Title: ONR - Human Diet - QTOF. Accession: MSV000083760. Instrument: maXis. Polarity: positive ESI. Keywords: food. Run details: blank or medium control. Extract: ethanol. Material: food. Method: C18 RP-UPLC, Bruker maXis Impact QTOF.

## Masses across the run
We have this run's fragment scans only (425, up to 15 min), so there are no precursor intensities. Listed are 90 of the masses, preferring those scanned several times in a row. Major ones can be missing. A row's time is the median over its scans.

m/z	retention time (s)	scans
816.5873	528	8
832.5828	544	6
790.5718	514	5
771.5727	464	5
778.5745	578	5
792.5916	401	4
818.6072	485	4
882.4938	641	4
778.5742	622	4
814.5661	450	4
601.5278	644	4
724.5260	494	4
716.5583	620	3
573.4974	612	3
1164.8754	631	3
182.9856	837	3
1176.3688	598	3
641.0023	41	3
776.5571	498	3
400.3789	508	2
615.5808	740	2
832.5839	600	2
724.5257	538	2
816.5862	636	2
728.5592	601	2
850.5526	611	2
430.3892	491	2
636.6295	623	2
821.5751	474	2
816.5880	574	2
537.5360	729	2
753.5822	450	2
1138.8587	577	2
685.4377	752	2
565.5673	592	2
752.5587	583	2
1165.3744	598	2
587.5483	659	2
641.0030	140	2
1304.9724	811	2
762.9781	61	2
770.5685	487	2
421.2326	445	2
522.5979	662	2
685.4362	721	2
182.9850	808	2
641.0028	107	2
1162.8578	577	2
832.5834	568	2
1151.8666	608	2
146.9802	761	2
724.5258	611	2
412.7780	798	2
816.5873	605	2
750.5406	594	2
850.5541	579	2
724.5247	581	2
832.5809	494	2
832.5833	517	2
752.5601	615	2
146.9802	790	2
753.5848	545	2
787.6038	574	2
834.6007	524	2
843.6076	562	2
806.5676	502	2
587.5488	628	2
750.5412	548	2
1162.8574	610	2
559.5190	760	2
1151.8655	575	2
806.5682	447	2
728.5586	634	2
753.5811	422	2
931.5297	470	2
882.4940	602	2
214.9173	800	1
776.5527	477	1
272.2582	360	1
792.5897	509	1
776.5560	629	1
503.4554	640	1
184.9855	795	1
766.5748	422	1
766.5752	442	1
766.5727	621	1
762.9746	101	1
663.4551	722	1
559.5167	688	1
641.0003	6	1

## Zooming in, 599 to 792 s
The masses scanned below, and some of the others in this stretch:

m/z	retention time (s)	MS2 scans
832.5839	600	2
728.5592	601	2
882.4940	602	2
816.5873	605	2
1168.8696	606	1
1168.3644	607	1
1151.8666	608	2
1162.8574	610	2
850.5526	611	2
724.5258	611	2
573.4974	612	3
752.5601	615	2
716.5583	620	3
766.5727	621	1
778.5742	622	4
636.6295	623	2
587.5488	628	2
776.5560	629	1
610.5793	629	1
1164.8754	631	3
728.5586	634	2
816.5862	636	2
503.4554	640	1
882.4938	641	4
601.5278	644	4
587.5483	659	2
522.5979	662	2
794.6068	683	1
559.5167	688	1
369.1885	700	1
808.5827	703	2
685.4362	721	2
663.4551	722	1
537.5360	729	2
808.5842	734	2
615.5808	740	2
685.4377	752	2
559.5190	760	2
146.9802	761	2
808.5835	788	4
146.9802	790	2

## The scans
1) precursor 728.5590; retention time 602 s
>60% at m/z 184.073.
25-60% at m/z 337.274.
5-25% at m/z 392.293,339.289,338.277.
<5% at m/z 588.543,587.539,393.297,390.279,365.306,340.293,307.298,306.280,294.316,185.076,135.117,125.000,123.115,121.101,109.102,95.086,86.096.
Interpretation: Composition C41H79NO7P+; not identified further. Estimated probability 1.00. Class: Glycerophospholipids.
Peaks:
- 337.274 C21H37O3+
- 339.289 C21H39O3+
- 392.293 C20H43NO4P+

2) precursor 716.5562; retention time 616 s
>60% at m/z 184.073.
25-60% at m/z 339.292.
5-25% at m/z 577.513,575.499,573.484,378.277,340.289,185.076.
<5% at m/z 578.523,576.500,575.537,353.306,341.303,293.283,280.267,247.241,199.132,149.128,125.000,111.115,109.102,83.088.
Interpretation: [M+H]+ of PC O-32:2, C40H78NO7P (rule-based lipid annotation). Only the total of carbons and double bonds is known.
Peaks:
- 293.283 C20H37O+
- 339.292 C24H37N+•
- 378.277 C19H41NO4P+

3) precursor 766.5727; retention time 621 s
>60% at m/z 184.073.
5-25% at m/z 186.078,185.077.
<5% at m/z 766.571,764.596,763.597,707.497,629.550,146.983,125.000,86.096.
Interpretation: Composition C44H81NO7P+; not identified further. Estimated probability 1.00. Class: Glycerophospholipids.

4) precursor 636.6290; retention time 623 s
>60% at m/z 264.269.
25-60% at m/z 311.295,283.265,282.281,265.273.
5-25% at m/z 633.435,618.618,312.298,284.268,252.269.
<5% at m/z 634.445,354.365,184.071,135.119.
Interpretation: Level 3: Cer 18:1;O2/23:0 | C41H81NO3 | [M+H]+.
Peaks:
- 252.269 C17H34N+
- 264.269 C18H34N+
- 311.295 C20H39O2+
- 618.618 C41H80NO2+

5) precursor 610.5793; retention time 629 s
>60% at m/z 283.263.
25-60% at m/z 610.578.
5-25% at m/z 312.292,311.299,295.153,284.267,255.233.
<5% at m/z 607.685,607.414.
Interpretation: Tentative composition C38H76NO4+. Estimated probability 0.82.
Peaks:
- 255.233 C16H31O2+
- 283.263 C18H35O2+
- 610.578 C38H76NO4+ (precursor)
Structure candidates for C38H76NO4 [M]+, most likely first:
- 0.36 bis(2-hexadecanoyloxyethyl)-dimethylazanium, CCCCCCCCCCCCCCCC(=O)OCC[N+](C)(C)CCOC(=O)CCCCCCCCCCCCCCC
- 0.64 something else

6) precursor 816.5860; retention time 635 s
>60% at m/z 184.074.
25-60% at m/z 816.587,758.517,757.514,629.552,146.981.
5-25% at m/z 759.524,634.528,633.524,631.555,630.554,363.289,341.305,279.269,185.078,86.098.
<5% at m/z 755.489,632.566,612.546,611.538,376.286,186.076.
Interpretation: Tentative composition C46H84NNaO7P+. Estimated probability 0.82. Class: Glycerophospholipids. This scan alone may not settle the call.
Peaks:
- 146.981 C2H5NaO4P+
- 279.269 C19H35O+
- 341.305 C21H41O3+
- 363.289 C23H39O3+
- 376.286 C23H38NO3+
- 629.552 C41H73O4+
- 757.514 C43H75NaO7P+
- 816.587 C46H84NNaO7P+ (precursor)

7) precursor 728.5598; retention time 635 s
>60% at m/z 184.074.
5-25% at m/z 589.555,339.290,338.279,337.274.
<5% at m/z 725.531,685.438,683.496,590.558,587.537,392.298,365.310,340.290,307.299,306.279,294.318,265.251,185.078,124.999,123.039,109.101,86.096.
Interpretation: Composition C41H79NO7P+; not identified further. Estimated probability 1.00. Class: Glycerophospholipids.
Peaks:
- 337.274 C21H37O3+
- 339.290 C21H39O3+
- 589.555 C39H73O3+

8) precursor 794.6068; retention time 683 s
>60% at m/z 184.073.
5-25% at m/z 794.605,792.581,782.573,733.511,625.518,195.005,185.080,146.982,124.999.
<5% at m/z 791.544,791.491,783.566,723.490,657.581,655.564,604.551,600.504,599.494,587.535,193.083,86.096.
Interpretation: Tentative composition C46H85NO7P+. Estimated probability 0.63.
Peaks:
- 185.080 C9H13O4+
- 195.005 C5H8O6P+
- 794.605 C46H85NO7P+ (precursor)

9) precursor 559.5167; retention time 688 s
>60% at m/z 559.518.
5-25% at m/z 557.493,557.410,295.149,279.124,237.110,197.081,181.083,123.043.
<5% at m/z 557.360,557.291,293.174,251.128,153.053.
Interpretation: Tentative composition C34H68N2NaO2+. This ion alone may not settle the call.

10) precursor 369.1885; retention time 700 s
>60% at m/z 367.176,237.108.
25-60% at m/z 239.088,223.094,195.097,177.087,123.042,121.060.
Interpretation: Composition C17H30NaO7+; not identified further. This scan alone may not settle the call.

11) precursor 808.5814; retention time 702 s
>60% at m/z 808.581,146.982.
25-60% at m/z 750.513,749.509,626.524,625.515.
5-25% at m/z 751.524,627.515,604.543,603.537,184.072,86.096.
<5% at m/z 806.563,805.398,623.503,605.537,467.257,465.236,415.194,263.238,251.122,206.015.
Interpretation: Composition C44H84NNaO8P+; not identified further. Estimated probability 0.95. Class: Glycerophospholipids.
Peaks:
- 86.096 C5H12N+
- 146.982 C2H5NaO4P+
- 263.238 C18H31O+
- 465.236 C23H39NaO6P+
- 626.524 C35H74NNaO4P+
- 749.509 C41H75NaO8P+
- 751.524 C41H77NaO8P+
- 808.581 C44H84NNaO8P+ (precursor)

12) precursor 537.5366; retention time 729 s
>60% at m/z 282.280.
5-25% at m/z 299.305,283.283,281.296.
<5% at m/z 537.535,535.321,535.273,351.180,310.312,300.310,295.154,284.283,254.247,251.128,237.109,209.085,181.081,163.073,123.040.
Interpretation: [M+H]+ of C34H68N2O2; a weak lead is N-[2-(hexadecanoylamino)ethyl]hexadecanamide, CCCCCCCCCCCCCCCC(=O)NCCNC(=O)CCCCCCCCCCCCCCC or something close to it. Estimated probability 0.68. Class: Fatty Acyls.
Peaks:
- 281.296 C18H37N2+
- 282.280 C18H36NO+
- 299.305 C18H39N2O+
- 537.535 C34H69N2O2+ (precursor)

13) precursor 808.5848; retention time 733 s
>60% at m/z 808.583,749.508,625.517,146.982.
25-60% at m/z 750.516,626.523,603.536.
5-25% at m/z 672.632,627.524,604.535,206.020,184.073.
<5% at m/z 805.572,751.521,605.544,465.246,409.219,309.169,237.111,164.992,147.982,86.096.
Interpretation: Ion C44H84NNaO8P+, likely [M+Na]+ of C44H84NO8P; structure open. Estimated probability 0.70.
Peaks:
- 86.096 C5H12N+
- 146.982 C2H5NaO4P+
- 164.992 C2H7NaO5P+
- 206.020 C4H10NNaO5P+
- 237.111 C13H17O4+
- 309.169 C17H25O5+
- 603.536 C39H71O4+
- 626.523 C35H74NNaO4P+
- 749.508 C41H75NaO8P+
- 750.516 C41H76NaO8P+•
- 808.583 C44H84NNaO8P+ (precursor)

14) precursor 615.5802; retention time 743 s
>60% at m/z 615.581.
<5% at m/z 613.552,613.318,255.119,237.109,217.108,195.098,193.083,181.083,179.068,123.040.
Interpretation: Composition C38H76N2NaO2+; not identified further. This ion alone may not settle the call.

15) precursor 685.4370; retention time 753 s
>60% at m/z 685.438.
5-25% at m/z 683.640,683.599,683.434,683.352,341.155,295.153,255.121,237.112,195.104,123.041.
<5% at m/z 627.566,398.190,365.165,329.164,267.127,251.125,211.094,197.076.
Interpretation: Reads as siloxane background ion. This scan alone may not settle the call. Estimated probability 0.93.

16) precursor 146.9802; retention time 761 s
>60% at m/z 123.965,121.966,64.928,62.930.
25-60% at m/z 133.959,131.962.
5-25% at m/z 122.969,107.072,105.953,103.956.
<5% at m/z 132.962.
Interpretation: Reads as inorganic or metal-containing ion. Estimated probability 0.80.

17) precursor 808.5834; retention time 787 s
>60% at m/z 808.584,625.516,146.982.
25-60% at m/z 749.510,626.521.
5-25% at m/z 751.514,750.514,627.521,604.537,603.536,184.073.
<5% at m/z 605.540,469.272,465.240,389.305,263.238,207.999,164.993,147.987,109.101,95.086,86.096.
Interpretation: Ion C44H84NNaO8P+, likely [M+Na]+ of C44H84NO8P; structure open. Estimated probability 0.70.
Peaks:
- 86.096 C5H12N+
- 146.982 C2H5NaO4P+
- 207.999 C3H8NNaO6P+
- 603.536 C39H71O4+
- 749.510 C41H75NaO8P+
- 808.584 C44H84NNaO8P+ (precursor)

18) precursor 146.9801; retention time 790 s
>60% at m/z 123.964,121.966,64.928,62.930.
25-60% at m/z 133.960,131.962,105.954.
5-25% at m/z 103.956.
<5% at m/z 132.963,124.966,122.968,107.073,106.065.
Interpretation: Reads as inorganic or metal-containing ion. Estimated probability 0.80.

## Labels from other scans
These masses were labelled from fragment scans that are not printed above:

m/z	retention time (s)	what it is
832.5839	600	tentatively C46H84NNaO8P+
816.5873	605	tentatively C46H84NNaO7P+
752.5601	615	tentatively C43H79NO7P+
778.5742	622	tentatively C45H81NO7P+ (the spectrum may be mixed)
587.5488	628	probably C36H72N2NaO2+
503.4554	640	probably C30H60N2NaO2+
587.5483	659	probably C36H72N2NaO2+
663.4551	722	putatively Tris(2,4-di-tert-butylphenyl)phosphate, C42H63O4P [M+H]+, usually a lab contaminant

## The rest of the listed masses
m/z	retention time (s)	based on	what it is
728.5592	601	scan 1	C41H79NO7P+
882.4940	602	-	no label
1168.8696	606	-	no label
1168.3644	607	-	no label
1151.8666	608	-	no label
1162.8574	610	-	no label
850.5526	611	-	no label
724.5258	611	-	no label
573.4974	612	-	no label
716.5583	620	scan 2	PC O-32:2, C40H78NO7P [M+H]+
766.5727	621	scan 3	C44H81NO7P+
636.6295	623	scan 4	Cer 18:1;O2/23:0, C41H81NO3 [M+H]+
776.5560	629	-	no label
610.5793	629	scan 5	tentatively C38H76NO4+
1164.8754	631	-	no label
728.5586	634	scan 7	C41H79NO7P+
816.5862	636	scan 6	tentatively C46H84NNaO7P+
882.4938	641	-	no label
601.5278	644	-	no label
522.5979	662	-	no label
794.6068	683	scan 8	tentatively C46H85NO7P+
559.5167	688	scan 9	tentatively C34H68N2NaO2+
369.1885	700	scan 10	probably C17H30NaO7+
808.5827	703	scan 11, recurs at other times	C44H84NNaO8P+ (perhaps background, or a peak's tail)
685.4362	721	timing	probably [M+Na]+ of the molecule that gives 663.4551 (putatively Tris(2,4-di-tert-butylphenyl)phosphate), usually a lab contaminant
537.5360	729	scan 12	tentatively N-[2-(hexadecanoylamino)ethyl]hexadecanamide or an isomer, C34H68N2O2 [M+H]+, usually a lab contaminant
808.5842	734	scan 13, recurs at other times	probably C44H84NO8P [M+Na]+ (perhaps background, or a peak's tail)
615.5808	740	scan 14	probably C38H76N2NaO2+
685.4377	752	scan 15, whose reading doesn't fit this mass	no label
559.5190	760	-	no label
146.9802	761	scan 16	probably an inorganic or metal-containing ion
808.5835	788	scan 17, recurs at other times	probably C44H84NO8P [M+Na]+ (perhaps background, or a peak's tail)
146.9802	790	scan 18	probably an inorganic or metal-containing ion

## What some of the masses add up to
- At 722 s, 2 masses probably come from one molecule, putatively Tris(2,4-di-tert-butylphenyl)phosphate (C42H63O4P), usually a lab contaminant: 663.4551 [M+H]+ and 685.4362 [M+Na]+.